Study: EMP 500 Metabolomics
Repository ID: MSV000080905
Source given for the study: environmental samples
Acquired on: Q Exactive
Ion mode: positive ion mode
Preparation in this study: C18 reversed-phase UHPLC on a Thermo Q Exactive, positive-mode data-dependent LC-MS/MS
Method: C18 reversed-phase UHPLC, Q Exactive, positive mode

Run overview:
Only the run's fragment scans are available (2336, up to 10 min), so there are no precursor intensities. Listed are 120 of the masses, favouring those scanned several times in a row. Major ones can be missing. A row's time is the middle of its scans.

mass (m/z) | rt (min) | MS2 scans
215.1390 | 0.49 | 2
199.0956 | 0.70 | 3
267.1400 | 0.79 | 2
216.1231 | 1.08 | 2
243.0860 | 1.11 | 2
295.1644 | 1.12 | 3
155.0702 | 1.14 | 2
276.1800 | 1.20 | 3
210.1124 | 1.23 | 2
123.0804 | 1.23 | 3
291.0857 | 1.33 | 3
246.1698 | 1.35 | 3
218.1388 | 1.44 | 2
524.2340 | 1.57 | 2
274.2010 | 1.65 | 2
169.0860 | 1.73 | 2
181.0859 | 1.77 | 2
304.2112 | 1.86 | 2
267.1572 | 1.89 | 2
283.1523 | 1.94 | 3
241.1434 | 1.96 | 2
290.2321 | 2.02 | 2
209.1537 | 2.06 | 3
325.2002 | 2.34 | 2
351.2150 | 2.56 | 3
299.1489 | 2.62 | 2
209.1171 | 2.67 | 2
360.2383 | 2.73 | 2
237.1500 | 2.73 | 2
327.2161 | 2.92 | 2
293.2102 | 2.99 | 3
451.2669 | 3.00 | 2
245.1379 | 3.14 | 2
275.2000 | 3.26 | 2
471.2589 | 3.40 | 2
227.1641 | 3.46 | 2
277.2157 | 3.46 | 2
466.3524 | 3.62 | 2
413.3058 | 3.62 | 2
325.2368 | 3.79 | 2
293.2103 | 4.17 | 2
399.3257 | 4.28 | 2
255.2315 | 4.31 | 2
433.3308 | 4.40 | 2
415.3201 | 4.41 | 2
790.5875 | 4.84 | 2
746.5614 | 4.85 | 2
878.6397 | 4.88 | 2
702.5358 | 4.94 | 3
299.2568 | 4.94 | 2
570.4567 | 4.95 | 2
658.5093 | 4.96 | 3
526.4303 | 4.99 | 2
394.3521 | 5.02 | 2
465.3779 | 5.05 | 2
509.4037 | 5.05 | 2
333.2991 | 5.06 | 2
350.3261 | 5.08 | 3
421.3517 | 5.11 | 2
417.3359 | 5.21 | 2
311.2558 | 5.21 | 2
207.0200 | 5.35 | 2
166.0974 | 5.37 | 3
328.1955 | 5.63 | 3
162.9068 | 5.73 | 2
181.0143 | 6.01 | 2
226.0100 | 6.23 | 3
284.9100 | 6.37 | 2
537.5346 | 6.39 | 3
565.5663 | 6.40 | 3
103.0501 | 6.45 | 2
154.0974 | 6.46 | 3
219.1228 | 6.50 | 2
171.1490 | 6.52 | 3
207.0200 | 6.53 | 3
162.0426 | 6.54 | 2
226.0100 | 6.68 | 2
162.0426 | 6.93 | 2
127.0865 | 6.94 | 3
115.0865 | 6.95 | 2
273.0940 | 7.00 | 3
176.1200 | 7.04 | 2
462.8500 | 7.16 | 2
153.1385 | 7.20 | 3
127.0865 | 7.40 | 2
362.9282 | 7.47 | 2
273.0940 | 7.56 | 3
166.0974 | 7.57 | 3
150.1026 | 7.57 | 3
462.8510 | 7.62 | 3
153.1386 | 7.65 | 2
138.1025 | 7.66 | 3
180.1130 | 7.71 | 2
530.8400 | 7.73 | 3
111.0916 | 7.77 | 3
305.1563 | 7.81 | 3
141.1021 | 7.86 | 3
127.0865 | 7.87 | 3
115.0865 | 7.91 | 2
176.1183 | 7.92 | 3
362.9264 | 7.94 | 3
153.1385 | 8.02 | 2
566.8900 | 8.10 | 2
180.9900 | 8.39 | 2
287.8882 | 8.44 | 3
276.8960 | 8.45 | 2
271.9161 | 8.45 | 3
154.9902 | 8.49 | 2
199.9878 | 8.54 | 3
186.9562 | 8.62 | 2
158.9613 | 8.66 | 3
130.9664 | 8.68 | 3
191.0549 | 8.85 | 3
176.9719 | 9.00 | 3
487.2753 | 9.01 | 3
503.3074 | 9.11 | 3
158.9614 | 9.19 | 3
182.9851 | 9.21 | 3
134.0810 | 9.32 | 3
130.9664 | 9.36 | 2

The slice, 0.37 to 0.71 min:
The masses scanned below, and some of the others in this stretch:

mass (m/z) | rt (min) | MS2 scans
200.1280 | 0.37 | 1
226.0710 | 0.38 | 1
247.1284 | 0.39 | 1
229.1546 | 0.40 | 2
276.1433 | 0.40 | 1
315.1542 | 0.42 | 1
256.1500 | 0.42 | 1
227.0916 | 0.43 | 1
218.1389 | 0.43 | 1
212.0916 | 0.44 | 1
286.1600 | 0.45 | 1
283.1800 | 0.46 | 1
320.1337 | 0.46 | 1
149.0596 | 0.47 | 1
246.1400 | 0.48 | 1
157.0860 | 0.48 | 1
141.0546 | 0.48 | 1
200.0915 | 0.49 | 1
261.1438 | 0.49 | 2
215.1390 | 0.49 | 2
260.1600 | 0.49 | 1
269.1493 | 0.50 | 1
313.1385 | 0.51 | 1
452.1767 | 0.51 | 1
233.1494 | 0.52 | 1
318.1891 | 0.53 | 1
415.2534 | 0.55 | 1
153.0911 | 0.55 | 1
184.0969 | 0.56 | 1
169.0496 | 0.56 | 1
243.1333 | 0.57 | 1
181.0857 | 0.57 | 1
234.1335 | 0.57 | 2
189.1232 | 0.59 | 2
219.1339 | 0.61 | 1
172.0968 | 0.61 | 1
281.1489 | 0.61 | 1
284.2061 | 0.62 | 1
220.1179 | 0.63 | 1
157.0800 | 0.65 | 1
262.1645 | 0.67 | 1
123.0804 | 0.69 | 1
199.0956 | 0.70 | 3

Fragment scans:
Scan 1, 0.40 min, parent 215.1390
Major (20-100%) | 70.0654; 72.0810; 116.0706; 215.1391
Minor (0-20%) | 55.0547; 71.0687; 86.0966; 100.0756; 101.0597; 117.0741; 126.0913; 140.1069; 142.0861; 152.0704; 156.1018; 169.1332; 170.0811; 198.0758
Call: C10H18N2O3, [M+H]+: Valylproline or an isomer (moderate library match). CC(C)C(N)C(=O)N1CCCC1C(=O)O.
Peak assignments: 55.0547 = C4H7+; 70.0654 = C4H8N+; 72.0810 = C4H10N+; 86.0966 = C5H12N+; 116.0706 = C5H10NO2+; 152.0704 = C8H10NO2+; 170.0811 = C8H12NO3+; 215.1391 = precursor

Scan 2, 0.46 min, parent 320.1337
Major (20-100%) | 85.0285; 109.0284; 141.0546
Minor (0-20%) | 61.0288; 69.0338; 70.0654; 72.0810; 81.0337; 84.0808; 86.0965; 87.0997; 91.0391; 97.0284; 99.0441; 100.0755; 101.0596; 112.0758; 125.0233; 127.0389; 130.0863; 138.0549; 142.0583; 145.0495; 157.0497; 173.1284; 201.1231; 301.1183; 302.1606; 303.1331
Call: Composition C13H22NO8+; not identified further. Confidence 1.00. Likely class: Organooxygen compounds.
Peak assignments: 69.0338 = C4H5O+; 85.0285 = C4H5O2+; 97.0284 = C5H5O2+; 109.0284 = C6H5O2+; 127.0389 = C6H7O3+; 141.0546 = C7H9O3+; 145.0495 = C6H9O4+; 157.0497 = C7H9O4+

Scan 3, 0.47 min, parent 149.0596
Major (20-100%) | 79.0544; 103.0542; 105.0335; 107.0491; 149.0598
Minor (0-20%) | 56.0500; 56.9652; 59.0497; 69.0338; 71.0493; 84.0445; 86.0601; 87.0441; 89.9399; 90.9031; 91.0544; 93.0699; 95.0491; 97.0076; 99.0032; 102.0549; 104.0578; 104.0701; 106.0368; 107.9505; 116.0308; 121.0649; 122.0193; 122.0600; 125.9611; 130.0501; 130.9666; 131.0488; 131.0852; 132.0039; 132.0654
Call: Composition C9H9O2+; not identified further. Confidence 1.00.
Peak assignments: 69.0338 = C4H5O+; 79.0544 = C6H7+; 91.0544 = C7H7+; 93.0699 = C7H9+; 95.0491 = C6H7O+; 103.0542 = C8H7+; 105.0335 = C7H5O+; 107.0491 = C7H7O+; 121.0649 = C8H9O+; 131.0488 = C9H7O+; 149.0598 = precursor

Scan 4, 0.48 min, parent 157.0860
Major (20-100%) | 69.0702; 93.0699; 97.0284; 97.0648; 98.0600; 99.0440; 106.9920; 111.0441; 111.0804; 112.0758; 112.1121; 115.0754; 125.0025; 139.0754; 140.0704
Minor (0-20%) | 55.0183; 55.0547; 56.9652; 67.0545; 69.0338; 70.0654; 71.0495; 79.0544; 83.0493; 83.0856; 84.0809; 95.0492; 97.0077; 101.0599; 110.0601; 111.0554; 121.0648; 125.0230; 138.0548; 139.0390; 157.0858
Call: Composition C8H13O3+; not identified further. Confidence 1.00.
Peak assignments: 55.0183 = C3H3O+; 55.0547 = C4H7+; 67.0545 = C5H7+; 69.0338 = C4H5O+; 69.0702 = C5H9+; 71.0495 = C4H7O+; 79.0544 = C6H7+; 83.0493 = C5H7O+; 83.0856 = C6H11+; 93.0699 = C7H9+; 95.0492 = C6H7O+; 97.0284 = C5H5O2+; 97.0648 = C6H9O+; 99.0440 = C5H7O2+; 101.0599 = C5H9O2+; 111.0441 = C6H7O2+; 111.0804 = C7H11O+; 115.0754 = C6H11O2+; 121.0648 = C8H9O+; 139.0754 = C8H11O2+; 157.0858 = precursor

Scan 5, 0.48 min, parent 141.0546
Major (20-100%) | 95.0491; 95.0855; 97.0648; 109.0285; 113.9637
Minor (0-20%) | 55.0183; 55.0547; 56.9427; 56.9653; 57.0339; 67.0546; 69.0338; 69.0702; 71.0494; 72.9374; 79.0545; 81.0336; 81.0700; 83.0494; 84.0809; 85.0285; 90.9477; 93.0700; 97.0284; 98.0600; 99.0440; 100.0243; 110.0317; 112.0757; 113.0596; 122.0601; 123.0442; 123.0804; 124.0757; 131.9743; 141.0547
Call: Likely formula C7H8O3 ([M+H]+, ion C7H9O3+). Confidence 0.98.
Ranked candidates for C7H8O3 [M+H]+: 2-Methoxyhydroquinone, COc1cc(O)ccc1O 0.27; 3-Methoxycatechol, COc1cccc(O)c1O 0.05; 4-methoxybenzene-1,3-diol, COc1ccc(O)cc1O 0.05; 2-methoxyresorcinol, COc1c(O)cccc1O 0.04; methyl (2E,4E)-6-oxohexa-2,4-dienoate, COC(=O)C=CC=CC=O 0.04; other 0.55
Peak assignments: 55.0183 = C3H3O+; 67.0546 = C5H7+; 69.0338 = C4H5O+; 69.0702 = C5H9+; 71.0494 = C4H7O+; 81.0336 = C5H5O+; 85.0285 = C4H5O2+; 95.0491 = C6H7O+; 97.0648 = C6H9O+; 99.0440 = C5H7O2+; 109.0285 = C6H5O2+; 113.0596 = C6H9O2+; 141.0547 = precursor

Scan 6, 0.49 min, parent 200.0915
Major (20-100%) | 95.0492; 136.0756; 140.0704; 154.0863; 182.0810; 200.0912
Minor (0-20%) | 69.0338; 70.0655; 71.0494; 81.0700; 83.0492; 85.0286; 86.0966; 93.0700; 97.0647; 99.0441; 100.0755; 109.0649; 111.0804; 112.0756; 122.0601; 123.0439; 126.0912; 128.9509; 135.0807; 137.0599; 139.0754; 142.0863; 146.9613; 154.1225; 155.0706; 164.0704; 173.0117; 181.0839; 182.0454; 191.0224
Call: Composition C9H14NO4+; not identified further. Confidence 0.99.
Peak assignments: 69.0338 = C4H5O+; 70.0655 = C4H8N+; 71.0494 = C4H7O+; 81.0700 = C6H9+; 83.0492 = C5H7O+; 85.0286 = C4H5O2+; 86.0966 = C5H12N+; 93.0700 = C7H9+; 95.0492 = C6H7O+; 97.0647 = C6H9O+; 99.0441 = C5H7O2+; 100.0755 = C5H10NO+; 109.0649 = C7H9O+; 111.0804 = C7H11O+; 112.0756 = C6H10NO+; 122.0601 = C7H8NO+; 123.0439 = C7H7O2+; 126.0912 = C7H12NO+; 136.0756 = C8H10NO+; 137.0599 = C8H9O2+; 139.0754 = C8H11O2+; 140.0704 = C7H10NO2+; 142.0863 = C7H12NO2+; 154.0863 = C8H12NO2+; 155.0706 = C8H11O3+; 164.0704 = C9H10NO2+; 182.0810 = C9H12NO3+; 200.0912 = precursor

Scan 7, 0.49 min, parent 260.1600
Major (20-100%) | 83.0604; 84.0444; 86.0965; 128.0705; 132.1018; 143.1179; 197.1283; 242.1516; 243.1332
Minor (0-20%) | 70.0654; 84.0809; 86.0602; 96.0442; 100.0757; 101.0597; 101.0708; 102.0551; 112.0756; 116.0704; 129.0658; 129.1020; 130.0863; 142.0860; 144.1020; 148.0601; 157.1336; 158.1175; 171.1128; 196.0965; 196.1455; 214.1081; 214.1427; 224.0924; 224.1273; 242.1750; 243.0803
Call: Likely formula C11H21N3O4 ([M+H]+, ion C11H22N3O4+). Confidence 0.96.
Peak assignments: 70.0654 = C4H8N+; 83.0604 = C4H7N2+; 84.0444 = C4H6NO+; 84.0809 = C5H10N+; 86.0602 = C4H8NO+; 86.0965 = C5H12N+; 96.0442 = C5H6NO+; 100.0757 = C5H10NO+; 101.0597 = C5H9O2+; 101.0708 = C4H9N2O+; 102.0551 = C4H8NO2+; 112.0756 = C6H10NO+; 116.0704 = C5H10NO2+; 128.0705 = C6H10NO2+; 129.0658 = C5H9N2O2+; 129.1020 = C6H13N2O+; 130.0863 = C6H12NO2+; 132.1018 = C6H14NO2+; 142.0860 = C7H12NO2+; 143.1179 = C7H15N2O+; 144.1020 = C7H14NO2+; 148.0601 = C5H10NO4+; 157.1336 = C8H17N2O+; 158.1175 = C8H16NO2+; 171.1128 = C8H15N2O2+; 196.0965 = C10H14NO3+; 196.1455 = C10H18N3O+; 197.1283 = C10H17N2O2+; 214.1081 = C10H16NO4+; 243.1332 = C11H19N2O4+

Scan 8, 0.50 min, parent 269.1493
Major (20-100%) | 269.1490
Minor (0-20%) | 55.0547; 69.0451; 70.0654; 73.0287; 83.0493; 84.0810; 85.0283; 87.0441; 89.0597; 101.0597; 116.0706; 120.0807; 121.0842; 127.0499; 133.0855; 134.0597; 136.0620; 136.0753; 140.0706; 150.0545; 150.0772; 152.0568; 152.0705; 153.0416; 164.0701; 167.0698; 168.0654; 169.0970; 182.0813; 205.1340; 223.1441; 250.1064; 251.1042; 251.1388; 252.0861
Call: Likely formula C13H20N2O4 ([M+H]+, ion C13H21N2O4+). Confidence 0.83.
Peak assignments: 55.0547 = C4H7+; 69.0451 = C3H5N2+; 70.0654 = C4H8N+; 73.0287 = C3H5O2+; 83.0493 = C5H7O+; 84.0810 = C5H10N+; 85.0283 = C4H5O2+; 87.0441 = C4H7O2+; 89.0597 = C4H9O2+; 101.0597 = C5H9O2+; 116.0706 = C5H10NO2+; 120.0807 = C8H10N+; 127.0499 = C5H7N2O2+; 133.0855 = C6H13O3+; 134.0597 = C8H8NO+; 136.0753 = C8H10NO+; 140.0706 = C7H10NO2+; 150.0545 = C8H8NO2+; 152.0705 = C8H10NO2+; 153.0416 = C7H7NO3+•; 164.0701 = C9H10NO2+; 167.0698 = C9H11O3+; 168.0654 = C8H10NO3+; 169.0970 = C8H13N2O2+; 182.0813 = C9H12NO3+; 205.1340 = C12H17N2O+; 223.1441 = C12H19N2O2+; 251.1388 = C13H19N2O3+; 269.1490 = precursor

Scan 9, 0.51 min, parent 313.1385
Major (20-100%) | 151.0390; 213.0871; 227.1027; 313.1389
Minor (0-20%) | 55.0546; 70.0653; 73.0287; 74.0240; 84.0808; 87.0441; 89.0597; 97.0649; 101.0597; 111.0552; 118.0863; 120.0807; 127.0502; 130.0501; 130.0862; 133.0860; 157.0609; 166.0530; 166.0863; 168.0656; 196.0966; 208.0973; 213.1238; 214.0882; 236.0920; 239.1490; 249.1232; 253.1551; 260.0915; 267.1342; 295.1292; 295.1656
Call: Likely formula C14H20N2O6 ([M+H]+, ion C14H21N2O6+). Confidence 0.79.
Ranked candidates for C14H20N2O6 [M+H]+: CC(C)(C)OC(=O)N1CCCC1C(=O)ON1C(=O)CCC1=O 0.21; other 0.79
Peak assignments: 55.0546 = C4H7+; 70.0653 = C4H8N+; 73.0287 = C3H5O2+; 74.0240 = C2H4NO2+; 84.0808 = C5H10N+; 87.0441 = C4H7O2+; 89.0597 = C4H9O2+; 97.0649 = C6H9O+; 101.0597 = C5H9O2+; 111.0552 = C5H7N2O+; 118.0863 = C5H12NO2+; 120.0807 = C8H10N+; 127.0502 = C5H7N2O2+; 130.0501 = C5H8NO3+; 130.0862 = C6H12NO2+; 133.0860 = C6H13O3+; 151.0390 = C8H7O3+; 157.0609 = C6H9N2O3+; 166.0530 = C11H6N2+•; 166.0863 = C9H12NO2+; 168.0656 = C8H10NO3+; 196.0966 = C10H14NO3+; 208.0973 = C11H14NO3+; 213.0871 = C9H13N2O4+; 213.1238 = C10H17N2O3+; 227.1027 = C10H15N2O4+; 236.0920 = C12H14NO4+; 249.1232 = C13H17N2O3+; 260.0915 = C14H14NO4+; 267.1342 = C13H19N2O4+; 295.1292 = C14H19N2O5+; 313.1389 = precursor

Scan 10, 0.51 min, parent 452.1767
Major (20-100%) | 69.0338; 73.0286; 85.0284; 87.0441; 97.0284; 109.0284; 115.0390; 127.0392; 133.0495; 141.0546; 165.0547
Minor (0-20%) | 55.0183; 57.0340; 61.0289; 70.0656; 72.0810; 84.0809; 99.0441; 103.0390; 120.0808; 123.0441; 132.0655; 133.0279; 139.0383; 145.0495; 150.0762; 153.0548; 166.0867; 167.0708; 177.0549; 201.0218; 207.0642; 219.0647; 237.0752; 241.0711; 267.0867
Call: Composition C18H30NO12+; not identified further. Confidence 0.99.
Peak assignments: 57.0340 = C3H5O+; 69.0338 = C4H5O+; 73.0286 = C3H5O2+; 85.0284 = C4H5O2+; 87.0441 = C4H7O2+; 97.0284 = C5H5O2+; 109.0284 = C6H5O2+; 115.0390 = C5H7O3+; 123.0441 = C7H7O2+; 127.0392 = C6H7O3+; 133.0495 = C5H9O4+; 139.0383 = C7H7O3+; 141.0546 = C7H9O3+; 145.0495 = C6H9O4+; 150.0762 = C5H12NO4+; 153.0548 = C8H9O3+; 165.0547 = C9H9O3+; 166.0867 = C9H12NO2+; 177.0549 = C10H9O3+; 207.0642 = C11H11O4+; 219.0647 = C12H11O4+; 237.0752 = C12H13O5+

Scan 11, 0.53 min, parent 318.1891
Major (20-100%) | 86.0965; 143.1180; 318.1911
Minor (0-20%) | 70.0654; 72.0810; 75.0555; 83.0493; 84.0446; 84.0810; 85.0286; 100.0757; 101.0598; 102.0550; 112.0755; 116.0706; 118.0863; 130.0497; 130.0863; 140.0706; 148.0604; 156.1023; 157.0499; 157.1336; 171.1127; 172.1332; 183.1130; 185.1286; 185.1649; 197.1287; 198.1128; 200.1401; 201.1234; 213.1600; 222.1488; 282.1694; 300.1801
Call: Best ion formula, uncertain: C15H28NO6+. A better scan would help confirm this. Confidence 0.72.
Peak assignments: 70.0654 = C4H8N+; 72.0810 = C4H10N+; 83.0493 = C5H7O+; 84.0446 = C4H6NO+; 84.0810 = C5H10N+; 85.0286 = C4H5O2+; 86.0965 = C5H12N+; 100.0757 = C5H10NO+; 101.0598 = C5H9O2+; 102.0550 = C4H8NO2+; 112.0755 = C6H10NO+; 116.0706 = C5H10NO2+; 118.0863 = C5H12NO2+; 130.0497 = C5H8NO3+; 130.0863 = C6H12NO2+; 140.0706 = C7H10NO2+; 148.0604 = C5H10NO4+; 156.1023 = C8H14NO2+; 157.0499 = C7H9O4+; 172.1332 = C9H18NO2+; 198.1128 = C10H16NO3+; 222.1488 = C13H20NO2+; 282.1694 = C15H24NO4+; 300.1801 = C15H26NO5+; 318.1911 = precursor

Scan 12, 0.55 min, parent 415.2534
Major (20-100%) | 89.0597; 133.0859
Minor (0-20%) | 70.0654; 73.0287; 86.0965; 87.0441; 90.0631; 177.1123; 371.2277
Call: Tentative: Nonaethylene glycol (C18H38O10, [M+H]+), C(COCCOCCOCCOCCOCCOCCO)OCCOCCO, or a close isomer. (Organooxygen compounds).
Peak assignments: 87.0441 = C4H7O2+; 89.0597 = C4H9O2+; 133.0859 = C6H13O3+; 177.1123 = C8H17O4+; 371.2277 = C16H35O9+

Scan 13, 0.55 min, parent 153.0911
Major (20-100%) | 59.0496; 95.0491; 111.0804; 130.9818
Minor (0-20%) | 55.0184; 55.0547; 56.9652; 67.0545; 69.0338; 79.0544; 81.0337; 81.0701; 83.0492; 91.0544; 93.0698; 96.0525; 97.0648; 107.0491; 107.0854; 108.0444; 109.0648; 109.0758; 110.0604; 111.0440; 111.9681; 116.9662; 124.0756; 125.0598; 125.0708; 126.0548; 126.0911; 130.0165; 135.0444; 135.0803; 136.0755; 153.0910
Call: Composition C9H13O2+; not identified further. Confidence 1.00.
Peak assignments: 55.0184 = C3H3O+; 55.0547 = C4H7+; 59.0496 = C3H7O+; 67.0545 = C5H7+; 69.0338 = C4H5O+; 79.0544 = C6H7+; 81.0701 = C6H9+; 83.0492 = C5H7O+; 91.0544 = C7H7+; 93.0698 = C7H9+; 95.0491 = C6H7O+; 97.0648 = C6H9O+; 107.0491 = C7H7O+; 107.0854 = C8H11+; 109.0648 = C7H9O+; 111.0440 = C6H7O2+; 111.0804 = C7H11O+; 125.0598 = C7H9O2+; 135.0803 = C9H11O+; 153.0910 = precursor

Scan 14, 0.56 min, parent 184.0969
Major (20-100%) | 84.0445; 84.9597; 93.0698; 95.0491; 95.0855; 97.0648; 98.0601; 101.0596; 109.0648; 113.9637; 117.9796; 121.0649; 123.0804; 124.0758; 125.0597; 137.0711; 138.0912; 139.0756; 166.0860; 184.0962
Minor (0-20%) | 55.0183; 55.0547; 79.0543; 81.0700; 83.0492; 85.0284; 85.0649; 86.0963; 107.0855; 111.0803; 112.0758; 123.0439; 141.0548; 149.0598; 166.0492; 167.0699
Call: Composition C9H14NO3+; not identified further. Confidence 1.00.
Peak assignments: 55.0183 = C3H3O+; 55.0547 = C4H7+; 79.0543 = C6H7+; 81.0700 = C6H9+; 83.0492 = C5H7O+; 84.0445 = C4H6NO+; 85.0284 = C4H5O2+; 85.0649 = C5H9O+; 86.0963 = C5H12N+; 93.0698 = C7H9+; 95.0491 = C6H7O+; 95.0855 = C7H11+; 97.0648 = C6H9O+; 98.0601 = C5H8NO+; 101.0596 = C5H9O2+; 107.0855 = C8H11+; 109.0648 = C7H9O+; 111.0803 = C7H11O+; 112.0758 = C6H10NO+; 121.0649 = C8H9O+; 123.0439 = C7H7O2+; 123.0804 = C8H11O+; 124.0758 = C7H10NO+; 125.0597 = C7H9O2+; 138.0912 = C8H12NO+; 139.0756 = C8H11O2+; 141.0548 = C7H9O3+; 149.0598 = C9H9O2+; 166.0860 = C9H12NO2+; 167.0699 = C9H11O3+; 184.0962 = precursor

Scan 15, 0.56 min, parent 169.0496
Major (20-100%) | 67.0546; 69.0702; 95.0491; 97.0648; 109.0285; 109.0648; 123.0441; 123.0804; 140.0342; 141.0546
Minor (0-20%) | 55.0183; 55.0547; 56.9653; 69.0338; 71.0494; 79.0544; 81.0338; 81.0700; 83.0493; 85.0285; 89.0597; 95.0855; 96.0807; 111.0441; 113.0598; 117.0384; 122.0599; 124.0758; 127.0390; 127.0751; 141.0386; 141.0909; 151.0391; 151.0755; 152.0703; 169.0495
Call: Likely formula C8H8O4 ([M+H]+, ion C8H9O4+). Confidence 0.85.
Ranked candidates for C8H8O4 [M+H]+: Norcantharidin, O=C1OC(=O)C2C3CCC(O3)C12 0.40; 3,6,9-trioxatetracyclo[6.2.1.02,4.05,7]undecan-10-one, O=C1OC2CC1C1OC1C1OC21 0.05; other 0.55
Peak assignments: 55.0183 = C3H3O+; 55.0547 = C4H7+; 67.0546 = C5H7+; 69.0338 = C4H5O+; 69.0702 = C5H9+; 71.0494 = C4H7O+; 79.0544 = C6H7+; 81.0338 = C5H5O+; 81.0700 = C6H9+; 83.0493 = C5H7O+; 85.0285 = C4H5O2+; 95.0491 = C6H7O+; 97.0648 = C6H9O+; 109.0285 = C6H5O2+; 111.0441 = C6H7O2+; 113.0598 = C6H9O2+; 123.0441 = C7H7O2+; 127.0390 = C6H7O3+; 141.0546 = C7H9O3+; 151.0391 = C8H7O3+; 169.0495 = precursor

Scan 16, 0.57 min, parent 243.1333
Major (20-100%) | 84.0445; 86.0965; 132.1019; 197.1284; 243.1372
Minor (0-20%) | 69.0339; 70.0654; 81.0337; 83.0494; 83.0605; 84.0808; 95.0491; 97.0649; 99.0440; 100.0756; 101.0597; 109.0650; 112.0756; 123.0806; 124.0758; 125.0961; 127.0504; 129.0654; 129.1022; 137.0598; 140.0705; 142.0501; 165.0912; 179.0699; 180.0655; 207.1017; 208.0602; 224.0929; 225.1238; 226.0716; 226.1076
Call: Elutes with scan 7, and together they fit one molecule, C11H21N3O4, as [M+H]+ there and [M+H-NH3]+ here. That would make the ion C11H19N2O4+.
Peak assignments: 69.0339 = C4H5O+; 70.0654 = C4H8N+; 81.0337 = C5H5O+; 83.0494 = C5H7O+; 83.0605 = C4H7N2+; 84.0445 = C4H6NO+; 84.0808 = C5H10N+; 86.0965 = C5H12N+; 95.0491 = C6H7O+; 97.0649 = C6H9O+; 99.0440 = C5H7O2+; 100.0756 = C5H10NO+; 101.0597 = C5H9O2+; 109.0650 = C7H9O+; 112.0756 = C6H10NO+; 123.0806 = C8H11O+; 124.0758 = C7H10NO+; 125.0961 = C8H13O+; 127.0504 = C5H7N2O2+; 129.0654 = C5H9N2O2+; 129.1022 = C6H13N2O+; 132.1019 = C6H14NO2+; 137.0598 = C8H9O2+; 140.0705 = C7H10NO2+; 142.0501 = C6H8NO3+; 165.0912 = C10H13O2+; 179.0699 = C10H11O3+; 180.0655 = C9H10NO3+; 197.1284 = C10H17N2O2+; 225.1238 = C11H17N2O3+; 226.1076 = C11H16NO4+

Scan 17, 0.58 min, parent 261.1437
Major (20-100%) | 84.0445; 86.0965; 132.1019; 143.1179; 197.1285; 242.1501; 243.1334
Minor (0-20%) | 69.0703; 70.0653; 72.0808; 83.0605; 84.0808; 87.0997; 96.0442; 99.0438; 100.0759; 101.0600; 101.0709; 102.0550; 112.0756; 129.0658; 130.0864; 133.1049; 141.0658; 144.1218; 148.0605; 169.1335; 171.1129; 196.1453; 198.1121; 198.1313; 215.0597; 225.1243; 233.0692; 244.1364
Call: Likely formula C11H20N2O5 ([M+H]+, ion C11H21N2O5+). Confidence 0.97. Likely class: Carboxylic acids and derivatives.
Ranked candidates for C11H20N2O5 [M+H]+: glutamylisoleucine, CCC(C)C(NC(=O)C(N)CCC(=O)O)C(=O)O 0.43; Glu-Leu, CC(C)CC(NC(=O)C(N)CCC(=O)O)C(=O)O 0.03; gamma-Glu-Ile, CCC(C)C(NC(=O)CCC(N)C(=O)O)C(=O)O 0.03; other 0.51
Peak assignments: 83.0605 = C4H7N2+; 84.0445 = C4H6NO+; 86.0965 = C5H12N+; 102.0550 = C4H8NO2+; 129.0658 = C5H9N2O2+; 132.1019 = C6H14NO2+; 141.0658 = C6H9N2O2+; 143.1179 = C7H15N2O+; 171.1129 = C8H15N2O2+; 197.1285 = C10H17N2O2+; 198.1121 = C10H16NO3+; 225.1243 = C11H17N2O3+; 243.1334 = C11H19N2O4+

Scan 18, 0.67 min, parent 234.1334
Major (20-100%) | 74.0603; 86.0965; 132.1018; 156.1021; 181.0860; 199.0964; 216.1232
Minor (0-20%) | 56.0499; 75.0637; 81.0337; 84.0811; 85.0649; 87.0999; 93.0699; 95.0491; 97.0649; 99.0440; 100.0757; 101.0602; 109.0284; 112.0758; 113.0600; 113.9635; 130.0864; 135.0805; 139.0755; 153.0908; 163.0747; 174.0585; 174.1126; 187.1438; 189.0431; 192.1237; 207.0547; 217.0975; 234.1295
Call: Likely formula C10H19NO5 ([M+H]+, ion C10H20NO5+). Confidence 0.87.
Peak assignments: 56.0499 = C3H6N+; 74.0603 = C3H8NO+; 81.0337 = C5H5O+; 84.0811 = C5H10N+; 85.0649 = C5H9O+; 86.0965 = C5H12N+; 93.0699 = C7H9+; 95.0491 = C6H7O+; 97.0649 = C6H9O+; 99.0440 = C5H7O2+; 100.0757 = C5H10NO+; 101.0602 = C5H9O2+; 109.0284 = C6H5O2+; 112.0758 = C6H10NO+; 113.0600 = C6H9O2+; 130.0864 = C6H12NO2+; 132.1018 = C6H14NO2+; 135.0805 = C9H11O+; 139.0755 = C8H11O2+; 153.0908 = C9H13O2+; 156.1021 = C8H14NO2+; 163.0747 = C10H11O2+; 174.1126 = C8H16NO3+; 181.0860 = C10H13O3+; 192.1237 = C8H18NO4+; 199.0964 = C10H15O4+; 216.1232 = C10H18NO4+

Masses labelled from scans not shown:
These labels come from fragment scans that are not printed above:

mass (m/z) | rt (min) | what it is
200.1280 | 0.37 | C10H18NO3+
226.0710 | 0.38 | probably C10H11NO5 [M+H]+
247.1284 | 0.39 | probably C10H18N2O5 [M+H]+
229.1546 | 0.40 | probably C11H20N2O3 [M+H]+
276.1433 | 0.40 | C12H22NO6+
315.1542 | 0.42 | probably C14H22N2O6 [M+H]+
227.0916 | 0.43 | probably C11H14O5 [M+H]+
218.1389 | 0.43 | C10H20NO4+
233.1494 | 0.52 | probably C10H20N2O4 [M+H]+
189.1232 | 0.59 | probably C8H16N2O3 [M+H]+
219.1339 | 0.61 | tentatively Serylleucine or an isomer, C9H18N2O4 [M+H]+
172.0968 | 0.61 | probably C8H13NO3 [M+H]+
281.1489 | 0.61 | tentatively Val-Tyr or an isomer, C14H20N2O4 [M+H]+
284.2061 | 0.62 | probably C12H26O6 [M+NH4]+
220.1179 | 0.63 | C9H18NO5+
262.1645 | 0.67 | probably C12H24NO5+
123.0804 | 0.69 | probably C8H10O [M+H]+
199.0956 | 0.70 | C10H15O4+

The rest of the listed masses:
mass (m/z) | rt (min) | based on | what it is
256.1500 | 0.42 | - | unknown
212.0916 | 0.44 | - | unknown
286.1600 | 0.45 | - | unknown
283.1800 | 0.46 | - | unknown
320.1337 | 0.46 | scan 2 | C13H22NO8+
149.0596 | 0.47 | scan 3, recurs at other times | C9H9O2+ (perhaps background, or a peak's tail)
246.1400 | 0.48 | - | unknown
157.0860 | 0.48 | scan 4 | C8H13O3+
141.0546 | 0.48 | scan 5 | probably C7H8O3 [M+H]+
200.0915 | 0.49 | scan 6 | C9H14NO4+
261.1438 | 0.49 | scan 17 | probably C11H20N2O5 [M+H]+
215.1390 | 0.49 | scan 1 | tentatively Valylproline or an isomer, C10H18N2O3 [M+H]+
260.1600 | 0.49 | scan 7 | probably C11H21N3O4 [M+H]+
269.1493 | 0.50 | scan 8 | probably C13H20N2O4 [M+H]+
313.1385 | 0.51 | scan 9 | probably C14H20N2O6 [M+H]+
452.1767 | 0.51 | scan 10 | C18H30NO12+
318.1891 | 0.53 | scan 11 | tentatively C15H28NO6+
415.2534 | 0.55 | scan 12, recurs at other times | tentatively Nonaethylene glycol or an isomer, C18H38O10 [M+H]+, usually a lab contaminant (perhaps background, or a peak's tail)
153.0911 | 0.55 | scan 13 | C9H13O2+
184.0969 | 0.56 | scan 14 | C9H14NO3+
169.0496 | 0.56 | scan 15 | probably C8H8O4 [M+H]+
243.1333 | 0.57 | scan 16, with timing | probably [M+H-NH3]+ of the molecule that gives 260.1600 (C11H21N3O4)
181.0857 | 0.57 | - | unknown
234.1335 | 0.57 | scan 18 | probably C10H19NO5 [M+H]+
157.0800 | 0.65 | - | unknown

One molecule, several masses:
- At 0.49 min, 2 masses probably come from one molecule, C11H21N3O4: 260.1600 [M+H]+ and 243.1333 [M+H-NH3]+.